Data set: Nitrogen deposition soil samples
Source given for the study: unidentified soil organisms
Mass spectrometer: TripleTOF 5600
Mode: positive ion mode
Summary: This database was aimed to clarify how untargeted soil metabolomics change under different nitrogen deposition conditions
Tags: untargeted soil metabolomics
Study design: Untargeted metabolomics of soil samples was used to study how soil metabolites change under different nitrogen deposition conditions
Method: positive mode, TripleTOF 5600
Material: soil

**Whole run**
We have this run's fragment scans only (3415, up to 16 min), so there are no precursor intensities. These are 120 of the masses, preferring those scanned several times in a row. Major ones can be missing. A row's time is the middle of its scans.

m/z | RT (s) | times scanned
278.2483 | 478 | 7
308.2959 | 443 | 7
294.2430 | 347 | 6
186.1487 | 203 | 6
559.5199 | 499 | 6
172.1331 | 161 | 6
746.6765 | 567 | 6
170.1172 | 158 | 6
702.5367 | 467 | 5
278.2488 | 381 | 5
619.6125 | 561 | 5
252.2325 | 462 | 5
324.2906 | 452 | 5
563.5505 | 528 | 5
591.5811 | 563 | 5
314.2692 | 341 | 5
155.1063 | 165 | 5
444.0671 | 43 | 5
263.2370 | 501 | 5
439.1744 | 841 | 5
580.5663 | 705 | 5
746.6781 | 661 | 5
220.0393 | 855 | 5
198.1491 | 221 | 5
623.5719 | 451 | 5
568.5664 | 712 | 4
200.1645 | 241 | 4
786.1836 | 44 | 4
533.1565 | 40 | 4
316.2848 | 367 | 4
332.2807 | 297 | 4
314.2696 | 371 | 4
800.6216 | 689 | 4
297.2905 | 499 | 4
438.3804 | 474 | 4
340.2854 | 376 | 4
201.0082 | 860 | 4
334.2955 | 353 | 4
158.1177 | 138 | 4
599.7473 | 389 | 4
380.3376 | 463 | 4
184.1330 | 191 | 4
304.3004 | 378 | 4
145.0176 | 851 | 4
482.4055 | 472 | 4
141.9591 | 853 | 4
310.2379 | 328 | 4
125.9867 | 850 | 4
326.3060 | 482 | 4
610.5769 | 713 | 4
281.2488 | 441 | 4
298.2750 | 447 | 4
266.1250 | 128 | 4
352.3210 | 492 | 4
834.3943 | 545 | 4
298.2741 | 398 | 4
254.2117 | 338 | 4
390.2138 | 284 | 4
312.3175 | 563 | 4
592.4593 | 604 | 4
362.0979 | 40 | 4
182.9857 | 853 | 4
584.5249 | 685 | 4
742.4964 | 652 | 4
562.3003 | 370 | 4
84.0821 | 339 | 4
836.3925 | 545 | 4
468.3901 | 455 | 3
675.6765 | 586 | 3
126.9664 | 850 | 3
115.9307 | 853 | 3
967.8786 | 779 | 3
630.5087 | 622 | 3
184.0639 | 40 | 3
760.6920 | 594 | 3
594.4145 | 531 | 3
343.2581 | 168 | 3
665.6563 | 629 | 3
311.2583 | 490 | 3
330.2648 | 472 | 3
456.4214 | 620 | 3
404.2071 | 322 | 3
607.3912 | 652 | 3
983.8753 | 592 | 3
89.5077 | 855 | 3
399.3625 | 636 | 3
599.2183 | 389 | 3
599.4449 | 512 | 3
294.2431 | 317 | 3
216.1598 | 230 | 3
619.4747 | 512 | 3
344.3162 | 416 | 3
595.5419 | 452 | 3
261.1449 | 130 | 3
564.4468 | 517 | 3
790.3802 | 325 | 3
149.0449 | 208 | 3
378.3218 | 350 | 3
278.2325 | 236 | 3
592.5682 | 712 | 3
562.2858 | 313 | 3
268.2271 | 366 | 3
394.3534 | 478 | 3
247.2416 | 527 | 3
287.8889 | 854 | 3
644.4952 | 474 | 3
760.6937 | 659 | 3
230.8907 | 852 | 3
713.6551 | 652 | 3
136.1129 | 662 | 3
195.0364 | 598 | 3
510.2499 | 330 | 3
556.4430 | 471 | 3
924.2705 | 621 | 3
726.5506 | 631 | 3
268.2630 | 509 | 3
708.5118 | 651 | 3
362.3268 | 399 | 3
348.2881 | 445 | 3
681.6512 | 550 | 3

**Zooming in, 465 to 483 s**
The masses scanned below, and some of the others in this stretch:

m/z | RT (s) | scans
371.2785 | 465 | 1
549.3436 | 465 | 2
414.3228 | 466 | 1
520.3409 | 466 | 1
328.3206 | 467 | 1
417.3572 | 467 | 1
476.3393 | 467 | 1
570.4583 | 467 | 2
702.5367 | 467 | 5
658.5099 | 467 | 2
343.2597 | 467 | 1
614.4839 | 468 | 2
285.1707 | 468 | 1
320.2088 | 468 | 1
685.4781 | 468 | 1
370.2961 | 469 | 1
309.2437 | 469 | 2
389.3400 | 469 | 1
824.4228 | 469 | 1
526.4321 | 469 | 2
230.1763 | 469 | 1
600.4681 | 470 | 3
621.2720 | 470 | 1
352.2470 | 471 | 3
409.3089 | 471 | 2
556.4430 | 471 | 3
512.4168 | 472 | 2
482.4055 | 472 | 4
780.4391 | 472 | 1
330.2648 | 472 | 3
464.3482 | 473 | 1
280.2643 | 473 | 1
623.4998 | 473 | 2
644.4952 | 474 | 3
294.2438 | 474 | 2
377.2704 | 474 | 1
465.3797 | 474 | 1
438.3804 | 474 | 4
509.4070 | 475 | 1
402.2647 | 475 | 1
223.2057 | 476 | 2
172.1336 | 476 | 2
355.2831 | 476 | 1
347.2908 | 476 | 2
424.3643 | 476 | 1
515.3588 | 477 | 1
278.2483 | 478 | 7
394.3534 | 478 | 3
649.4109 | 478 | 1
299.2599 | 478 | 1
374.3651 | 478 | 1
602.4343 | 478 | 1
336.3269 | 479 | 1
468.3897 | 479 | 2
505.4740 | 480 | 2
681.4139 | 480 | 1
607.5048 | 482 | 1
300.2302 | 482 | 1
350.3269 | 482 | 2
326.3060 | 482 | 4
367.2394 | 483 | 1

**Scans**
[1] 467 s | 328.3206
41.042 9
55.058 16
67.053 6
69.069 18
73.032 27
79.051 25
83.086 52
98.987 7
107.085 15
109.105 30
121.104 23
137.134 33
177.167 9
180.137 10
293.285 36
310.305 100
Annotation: The ion is C20H42NO2+.

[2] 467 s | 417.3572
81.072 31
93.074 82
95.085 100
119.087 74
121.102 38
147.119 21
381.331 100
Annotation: Tentative composition C24H49O5+. This ion alone may not settle the call.
Assigned peaks: 121.102 = C9H13+; 119.087 = C9H11+; 95.085 = C7H11+; 81.072 = C6H9+

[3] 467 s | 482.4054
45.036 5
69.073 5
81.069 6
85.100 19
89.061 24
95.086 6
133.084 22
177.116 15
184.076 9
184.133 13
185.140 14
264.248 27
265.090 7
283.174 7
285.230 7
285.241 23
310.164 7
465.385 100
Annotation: The ion is C25H56NO7+. This scan alone may not settle the call.

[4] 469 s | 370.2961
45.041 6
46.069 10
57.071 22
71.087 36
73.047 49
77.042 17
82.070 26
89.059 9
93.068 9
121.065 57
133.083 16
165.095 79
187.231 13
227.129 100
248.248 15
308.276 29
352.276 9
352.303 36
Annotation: The ion is C21H40NO4+.

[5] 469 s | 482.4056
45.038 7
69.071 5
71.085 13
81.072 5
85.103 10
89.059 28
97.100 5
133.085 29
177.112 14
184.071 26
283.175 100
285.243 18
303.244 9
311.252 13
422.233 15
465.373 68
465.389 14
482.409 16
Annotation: C25H56NO7+; most likely C25H52O7 as [M+NH4]+. No structure assigned. This scan alone may not settle the call.
Candidates for C25H52O7 [M+NH4]+, with the chance of each: CCCCCCCCCCCCCOCCOCCOCCOCCOCCOCCO: 27%; CC(C)CCCCCCCCCCOCCOCCOCCOCCOCCOCCO: 12%; not listed: 61%
Assigned peaks: 482.409 = C25H56NO7+ precursor; 283.175 = C12H27O7+; 97.100 = C7H13+; 85.103 = C6H13+; 71.085 = C5H11+; 69.071 = C5H9+

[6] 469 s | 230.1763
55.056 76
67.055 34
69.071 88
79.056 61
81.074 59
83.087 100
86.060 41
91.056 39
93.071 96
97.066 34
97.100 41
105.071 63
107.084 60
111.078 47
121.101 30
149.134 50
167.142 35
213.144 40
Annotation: The ion is C12H24NO3+.
Assigned peaks: 167.142 = C11H19O+ (loss of CH5NO2); 149.134 = C11H17+; 121.101 = C9H13+; 105.071 = C8H9+; 97.100 = C7H13+; 97.066 = C6H9O+; 93.071 = C7H9+; 86.060 = C4H8NO+; 83.087 = C6H11+; 79.056 = C6H7+; 69.071 = C5H9+; 67.055 = C5H7+

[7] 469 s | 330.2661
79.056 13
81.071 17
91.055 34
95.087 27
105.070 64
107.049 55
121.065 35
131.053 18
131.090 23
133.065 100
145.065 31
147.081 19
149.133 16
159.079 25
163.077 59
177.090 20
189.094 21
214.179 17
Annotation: Tentative composition C18H36NO4+.
Assigned peaks: 214.179 = C12H24NO2+; 163.077 = C10H11O2+; 149.133 = C11H17+; 147.081 = C10H11O+; 145.065 = C10H9O+; 133.065 = C9H9O+; 121.065 = C8H9O+; 107.049 = C7H7O+; 105.070 = C8H9+; 95.087 = C7H11+; 91.055 = C7H7+; 81.071 = C6H9+; 79.056 = C6H7+

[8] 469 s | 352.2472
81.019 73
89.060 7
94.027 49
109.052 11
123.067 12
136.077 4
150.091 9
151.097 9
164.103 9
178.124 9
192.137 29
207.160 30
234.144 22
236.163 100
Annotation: C18H35NNaO4+; most likely C18H35NO4 as [M+Na]+. No structure assigned. This scan alone may not settle the call.
Candidates for C18H35NO4 [M+Na]+, with the chance of each: CCCCCCCCC1OOC(CCCCCCCC(N)=O)O1 (in silico): 14%; not listed: 86%
Assigned peaks: 236.163 = C12H23NNaO2+; 207.160 = C10H23O4+; 192.137 = C10H19NNaO+; 178.124 = C11H16NO+; 151.097 = C6H15O4+; 150.091 = C9H12NO+; 136.077 = C8H10NO+; 94.027 = C3H5NNaO+

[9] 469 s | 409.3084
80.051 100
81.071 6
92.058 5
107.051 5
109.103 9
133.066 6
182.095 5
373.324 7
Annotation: Tentative composition C28H41O2+. This scan alone may not settle the call. Some main peaks are unassigned, so the spectrum may be mixed.

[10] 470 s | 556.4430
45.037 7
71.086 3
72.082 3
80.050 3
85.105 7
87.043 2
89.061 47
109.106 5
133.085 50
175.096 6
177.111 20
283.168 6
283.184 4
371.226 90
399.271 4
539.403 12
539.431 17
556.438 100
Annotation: Tentatively Octaethylene glycol monododecyl ether, CCCCCCCCCCCCOCCOCCOCCOCCOCCOCCOCCOCCO or a related isomer (C28H58O9, [M+NH4]+).
Assigned peaks: 556.438 = C28H62NO9+ precursor; 371.226 = C16H35O9+; 177.111 = C8H17O4+; 175.096 = C8H15O4+; 133.085 = C6H13O3+; 89.061 = C4H9O2+

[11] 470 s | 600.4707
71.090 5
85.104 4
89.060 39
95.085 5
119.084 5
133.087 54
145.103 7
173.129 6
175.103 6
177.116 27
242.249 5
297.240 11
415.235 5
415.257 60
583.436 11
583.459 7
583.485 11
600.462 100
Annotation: By mass alone: 89.060 C4H9O2+. Commonly read as 89.060 (polyethylene glycol unit), though other structures fit. No formula scored well. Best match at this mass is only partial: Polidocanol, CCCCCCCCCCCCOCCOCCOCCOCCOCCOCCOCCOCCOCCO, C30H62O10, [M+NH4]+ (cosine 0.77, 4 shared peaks).

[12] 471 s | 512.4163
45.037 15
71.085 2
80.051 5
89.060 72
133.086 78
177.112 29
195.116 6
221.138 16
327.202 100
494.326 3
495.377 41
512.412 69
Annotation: By mass alone: 89.060 C4H9O2+, 80.051 C5H6N+. Commonly read as 89.060 (polyethylene glycol unit), though other structures fit. No formula scored well. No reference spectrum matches. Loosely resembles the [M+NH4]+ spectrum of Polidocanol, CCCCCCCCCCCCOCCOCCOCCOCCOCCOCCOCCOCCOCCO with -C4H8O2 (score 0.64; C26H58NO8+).

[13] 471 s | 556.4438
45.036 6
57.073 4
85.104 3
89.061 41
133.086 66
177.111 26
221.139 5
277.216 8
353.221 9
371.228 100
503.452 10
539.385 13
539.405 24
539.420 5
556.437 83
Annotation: By mass alone: 89.061 C4H9O2+. Commonly read as 89.061 (polyethylene glycol unit), though other structures fit. No formula scored well. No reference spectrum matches. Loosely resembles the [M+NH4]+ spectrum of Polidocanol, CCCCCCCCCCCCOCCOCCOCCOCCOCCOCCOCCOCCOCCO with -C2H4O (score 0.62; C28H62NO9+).

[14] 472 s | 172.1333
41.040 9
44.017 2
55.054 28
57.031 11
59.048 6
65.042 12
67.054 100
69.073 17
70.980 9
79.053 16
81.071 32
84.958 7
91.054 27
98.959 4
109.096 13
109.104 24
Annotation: The ion is C9H18NO2+. This scan alone may not settle the call.
Assigned peaks: 91.054 = C7H7+; 81.071 = C6H9+ (loss of C3H9NO2); 67.054 = C5H7+; 55.054 = C4H7+

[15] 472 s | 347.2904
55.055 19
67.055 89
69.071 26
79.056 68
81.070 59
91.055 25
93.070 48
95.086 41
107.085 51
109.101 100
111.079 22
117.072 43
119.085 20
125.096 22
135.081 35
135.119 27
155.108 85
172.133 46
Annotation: Tentative composition C18H39N2O4+.
Assigned peaks: 172.133 = C9H18NO2+; 155.108 = C9H15O2+; 135.081 = C9H11O+; 125.096 = C8H13O+; 119.085 = C9H11+; 117.072 = C9H9+; 111.079 = C7H11O+; 109.101 = C8H13+; 107.085 = C8H11+; 95.086 = C7H11+; 93.070 = C7H9+; 91.055 = C7H7+; 81.070 = C6H9+; 69.071 = C5H9+; 67.055 = C5H7+; 55.055 = C4H7+

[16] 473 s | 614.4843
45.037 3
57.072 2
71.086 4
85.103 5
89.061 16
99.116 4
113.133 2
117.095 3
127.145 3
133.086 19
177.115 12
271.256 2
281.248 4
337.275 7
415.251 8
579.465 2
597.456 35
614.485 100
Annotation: The ion is C31H68NO10+.
Assigned peaks: 614.485 = C31H68NO10+ precursor; 597.456 = C31H65O10+ (loss of NH3); 415.251 = C18H39O10+; 337.275 = C21H37O3+; 281.248 = C18H33O2+; 133.086 = C6H13O3+; 113.133 = C8H17+; 89.061 = C4H9O2+; 71.086 = C5H11+

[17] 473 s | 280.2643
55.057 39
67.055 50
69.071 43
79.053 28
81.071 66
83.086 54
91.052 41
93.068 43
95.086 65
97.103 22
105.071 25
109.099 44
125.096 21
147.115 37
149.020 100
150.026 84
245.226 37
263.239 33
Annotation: The ion is C18H34NO+.
Assigned peaks: 263.239 = C18H31O+ (loss of NH3); 245.226 = C18H29+ (loss of H2O + NH3); 125.096 = C8H13O+; 105.071 = C8H9+; 97.103 = C7H13+; 95.086 = C7H11+; 83.086 = C6H11+; 81.071 = C6H9+; 79.053 = C6H7+; 69.071 = C5H9+; 67.055 = C5H7+

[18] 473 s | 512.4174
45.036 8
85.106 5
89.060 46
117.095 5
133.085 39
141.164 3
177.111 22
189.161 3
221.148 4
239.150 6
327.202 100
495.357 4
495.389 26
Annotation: C26H58NO8+; most likely C26H54O8 as [M+NH4]+. No structure assigned. Likely class: Organooxygen compounds.
Candidates for C26H54O8 [M+NH4]+, with the chance of each: Dodecylheptaglycol, CCCCCCCCCCCCOCCOCCOCCOCCOCCOCCOCCO: 18%; CCCCCCCCCCC(C)OCCOCCOCCOCCOCCOCCOCCO (in silico): 7%; CCCCCCCC(CCCC)OCCOCCOCCOCCOCCOCCOCCO: 6%; not listed: 69%
Assigned peaks: 495.389 = C26H55O8+ (loss of NH3); 327.202 = C14H31O8+; 239.150 = C10H23O6+; 177.111 = C8H17O4+; 133.085 = C6H13O3+; 89.060 = C4H9O2+

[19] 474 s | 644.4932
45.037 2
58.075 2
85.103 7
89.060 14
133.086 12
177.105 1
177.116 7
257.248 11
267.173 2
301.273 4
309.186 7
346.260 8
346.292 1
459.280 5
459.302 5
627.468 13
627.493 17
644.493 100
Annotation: Tentative composition C32H70NO11+.
Assigned peaks: 644.493 = C32H70NO11+ precursor; 627.468 = C32H67O11+ (loss of NH3); 459.280 = C20H43O11+; 346.260 = C18H36NO5+; 309.186 = C21H25O2+; 301.273 = C18H37O3+; 267.173 = C19H23O+; 257.248 = C16H33O2+; 133.086 = C6H13O3+; 89.060 = C4H9O2+; 85.103 = C6H13+

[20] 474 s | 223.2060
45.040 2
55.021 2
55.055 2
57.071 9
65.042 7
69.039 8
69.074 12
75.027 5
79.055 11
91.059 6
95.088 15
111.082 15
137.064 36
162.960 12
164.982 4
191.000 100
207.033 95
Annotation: Reads as siloxane background ion.

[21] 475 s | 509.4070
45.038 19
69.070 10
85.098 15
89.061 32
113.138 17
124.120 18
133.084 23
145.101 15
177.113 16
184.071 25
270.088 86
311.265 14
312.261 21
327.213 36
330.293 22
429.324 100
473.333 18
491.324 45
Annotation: Tentative composition C27H57O8+. This ion alone may not settle the call.

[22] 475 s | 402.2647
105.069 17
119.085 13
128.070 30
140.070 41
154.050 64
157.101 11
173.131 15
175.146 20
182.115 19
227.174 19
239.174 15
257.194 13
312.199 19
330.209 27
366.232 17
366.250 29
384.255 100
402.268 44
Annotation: C24H36NO4+; most likely C24H35NO4 as [M+H]+. No structure assigned.
Assigned peaks: 402.268 = C24H36NO4+ precursor; 384.255 = C24H34NO3+ (loss of H2O); 330.209 = C20H28NO3+ (loss of C4H8O); 312.199 = C20H26NO2+ (loss of C4H10O2); 157.101 = C12H13+; 154.050 = C7H8NO3+; 140.070 = C7H10NO2+; 128.070 = C6H10NO2+; 119.085 = C9H11+; 105.069 = C8H9+

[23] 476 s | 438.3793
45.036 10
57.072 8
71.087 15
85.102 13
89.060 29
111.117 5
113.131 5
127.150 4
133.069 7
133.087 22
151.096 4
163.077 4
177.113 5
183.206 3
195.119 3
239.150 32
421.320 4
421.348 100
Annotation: C23H52NO6+; most likely C23H48O6 as [M+NH4]+. No structure assigned.
Candidates for C23H48O6 [M+NH4]+, with the chance of each: 2-[2-[2-[2-(2-tridecoxyethoxy)ethoxy]ethoxy]ethoxy]ethanol, CCCCCCCCCCCCCOCCOCCOCCOCCOCCO: 13%; CC(C)CCCCCCCCCCOCCOCCOCCOCCOCCO: 9%; CCCCCCCCCCC(C)COCCOCCOCCOCCOCCO (in silico): 3%; not listed: 75%
Assigned peaks: 239.150 = C10H23O6+; 151.096 = C6H15O4+; 111.117 = C8H15+; 85.102 = C6H13+; 71.087 = C5H11+

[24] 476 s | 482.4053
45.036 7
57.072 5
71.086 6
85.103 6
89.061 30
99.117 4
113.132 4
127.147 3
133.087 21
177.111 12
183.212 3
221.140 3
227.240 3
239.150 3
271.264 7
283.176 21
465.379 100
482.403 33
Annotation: C25H56NO7+; most likely C25H52O7 as [M+NH4]+. No structure assigned.
Candidates for C25H52O7 [M+NH4]+, with the chance of each: CCCCCCCCCCCCCOCCOCCOCCOCCOCCOCCO: 33%; CC(C)CCCCCCCCCCOCCOCCOCCOCCOCCOCCO: 15%; not listed: 52%
Assigned peaks: 482.403 = C25H56NO7+ precursor; 465.379 = C25H53O7+ (loss of NH3); 283.176 = C12H27O7+; 99.117 = C7H15+; 71.086 = C5H11+

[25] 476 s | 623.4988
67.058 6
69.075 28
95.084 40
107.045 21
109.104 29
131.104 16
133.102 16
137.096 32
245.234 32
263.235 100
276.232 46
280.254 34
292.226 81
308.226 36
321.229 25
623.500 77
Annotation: By mass alone: 133.102 C10H13+. Ranked ion formulas (unconfirmed): C36H67N2O6+ 0.15. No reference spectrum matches.

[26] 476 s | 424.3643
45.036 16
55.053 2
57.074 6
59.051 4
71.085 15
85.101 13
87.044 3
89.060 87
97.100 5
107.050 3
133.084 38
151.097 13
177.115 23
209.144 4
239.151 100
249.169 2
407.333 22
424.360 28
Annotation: Likely Laureth-5, CCCCCCCCCCCCOCCOCCOCCOCCOCCO or a close isomer (C22H46O6, [M+NH4]+).
Assigned peaks: 424.360 = C22H50NO6+ precursor; 239.151 = C10H23O6+; 151.097 = C6H15O4+; 97.100 = C7H13+; 85.101 = C6H13+; 71.085 = C5H11+

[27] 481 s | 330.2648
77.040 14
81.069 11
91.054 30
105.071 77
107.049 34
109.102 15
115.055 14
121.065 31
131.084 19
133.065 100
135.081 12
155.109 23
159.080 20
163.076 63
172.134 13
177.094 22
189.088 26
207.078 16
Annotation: Comes out with scan 8, and together they fit one molecule, C18H35NO4, as [M+Na]+ there and [M+H]+ here. The ion is then C18H36NO4+.
Assigned peaks: 172.134 = C9H18NO2+; 163.076 = C10H11O2+; 159.080 = C11H11O+; 135.081 = C9H11O+; 133.065 = C9H9O+; 121.065 = C8H9O+; 115.055 = C9H7+; 109.102 = C8H13+; 107.049 = C7H7O+; 105.071 = C8H9+; 91.054 = C7H7+; 81.069 = C6H9+; 77.040 = C6H5+

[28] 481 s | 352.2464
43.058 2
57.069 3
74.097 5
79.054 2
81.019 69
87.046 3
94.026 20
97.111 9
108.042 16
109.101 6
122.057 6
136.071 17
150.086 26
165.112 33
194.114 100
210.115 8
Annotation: C18H35NNaO4+; most likely C18H35NO4 as [M+Na]+. No structure assigned.
Candidates for C18H35NO4 [M+Na]+, with the chance of each: CCCCCCCCC1OOC(CCCCCCCC(N)=O)O1 (in silico): 19%; not listed: 81%
Assigned peaks: 194.114 = C9H17NNaO2+; 165.112 = C7H17O4+; 122.057 = C5H9NNaO+; 109.101 = C8H13+; 108.042 = C4H7NNaO+; 94.026 = C3H5NNaO+; 74.097 = C4H12N+

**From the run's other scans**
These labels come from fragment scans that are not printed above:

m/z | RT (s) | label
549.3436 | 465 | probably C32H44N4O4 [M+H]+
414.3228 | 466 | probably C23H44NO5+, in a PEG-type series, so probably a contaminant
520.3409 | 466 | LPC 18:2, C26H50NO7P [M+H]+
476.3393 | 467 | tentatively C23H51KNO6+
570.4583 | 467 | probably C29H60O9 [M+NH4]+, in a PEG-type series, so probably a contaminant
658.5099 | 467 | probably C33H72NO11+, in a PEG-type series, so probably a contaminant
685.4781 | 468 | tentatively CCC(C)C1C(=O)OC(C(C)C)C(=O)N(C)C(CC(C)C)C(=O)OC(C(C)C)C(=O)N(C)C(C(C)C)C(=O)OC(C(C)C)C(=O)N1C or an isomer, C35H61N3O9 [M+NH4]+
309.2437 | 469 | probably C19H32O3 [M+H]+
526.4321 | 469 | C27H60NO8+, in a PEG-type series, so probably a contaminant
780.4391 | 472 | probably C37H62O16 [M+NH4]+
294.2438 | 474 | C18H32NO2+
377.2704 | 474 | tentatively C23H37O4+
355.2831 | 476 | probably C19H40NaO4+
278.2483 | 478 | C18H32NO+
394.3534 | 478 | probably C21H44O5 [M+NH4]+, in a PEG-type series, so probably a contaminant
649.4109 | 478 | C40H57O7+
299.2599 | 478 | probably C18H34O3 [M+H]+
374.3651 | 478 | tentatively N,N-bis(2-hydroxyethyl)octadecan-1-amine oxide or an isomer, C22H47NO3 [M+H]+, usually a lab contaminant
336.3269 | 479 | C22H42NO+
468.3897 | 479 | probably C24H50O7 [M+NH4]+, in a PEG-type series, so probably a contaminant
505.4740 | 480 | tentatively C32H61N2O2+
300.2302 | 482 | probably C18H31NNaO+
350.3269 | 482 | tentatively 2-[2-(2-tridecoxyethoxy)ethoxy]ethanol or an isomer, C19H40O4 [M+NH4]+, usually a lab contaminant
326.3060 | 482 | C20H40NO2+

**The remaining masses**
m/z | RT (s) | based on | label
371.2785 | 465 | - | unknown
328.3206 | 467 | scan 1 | probably C20H42NO2+
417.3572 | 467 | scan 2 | tentatively C24H49O5+
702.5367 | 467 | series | likely an ethoxylated polymer, in a series with steps of C2H4O
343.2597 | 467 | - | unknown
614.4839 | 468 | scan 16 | C31H68NO10+, in a PEG-type series, so probably a contaminant
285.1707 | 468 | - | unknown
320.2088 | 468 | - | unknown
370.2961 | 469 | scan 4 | probably C21H40NO4+
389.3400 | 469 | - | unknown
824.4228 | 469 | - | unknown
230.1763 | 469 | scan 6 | C12H24NO3+
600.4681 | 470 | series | likely an ethoxylated polymer, in a series with steps of C2H4O
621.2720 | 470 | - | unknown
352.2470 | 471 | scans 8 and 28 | probably C18H35NO4 [M+Na]+
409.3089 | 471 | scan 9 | tentatively C28H41O2+ (the spectrum may be mixed)
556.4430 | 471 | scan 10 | tentatively Octaethylene glycol monododecyl ether or an isomer, C28H58O9 [M+NH4]+, usually a lab contaminant
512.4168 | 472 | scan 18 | probably C26H54O8 [M+NH4]+, in a PEG-type series, so probably a contaminant
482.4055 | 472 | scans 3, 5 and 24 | probably C25H52O7 [M+NH4]+, in a PEG-type series, so probably a contaminant
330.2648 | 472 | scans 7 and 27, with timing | probably [M+H]+ of the molecule that gives 352.2470 (C18H35NO4)
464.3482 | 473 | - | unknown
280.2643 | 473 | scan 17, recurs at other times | C18H34NO+ (perhaps background, or a peak's tail)
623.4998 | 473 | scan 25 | unknown
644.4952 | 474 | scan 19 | tentatively C32H70NO11+, in a PEG-type series, so probably a contaminant
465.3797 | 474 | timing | probably [M+H]+ of the molecule that gives 482.4055 (C25H52O7), in a PEG-type series, so probably a contaminant
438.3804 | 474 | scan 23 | probably C23H48O6 [M+NH4]+, in a PEG-type series, so probably a contaminant
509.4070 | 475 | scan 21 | tentatively C27H57O8+
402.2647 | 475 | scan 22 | probably C24H35NO4 [M+H]+
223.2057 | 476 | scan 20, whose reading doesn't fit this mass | unknown
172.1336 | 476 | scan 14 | probably C9H18NO2+
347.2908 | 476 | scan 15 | tentatively C18H39N2O4+
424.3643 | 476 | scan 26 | likely Laureth-5 or an isomer, C22H46O6 [M+NH4]+, usually a lab contaminant
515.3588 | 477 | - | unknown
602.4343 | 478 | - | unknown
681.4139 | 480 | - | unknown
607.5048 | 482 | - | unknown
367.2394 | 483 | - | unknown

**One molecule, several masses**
- At 471 s, 2 masses probably come from one molecule, C18H35NO4: 352.2470 [M+Na]+ and 330.2648 [M+H]+.
- At 472 s, 2 masses probably come from one molecule, C25H52O7, in a PEG-type series, so probably a contaminant: 482.4055 [M+NH4]+ and 465.3797 [M+H]+.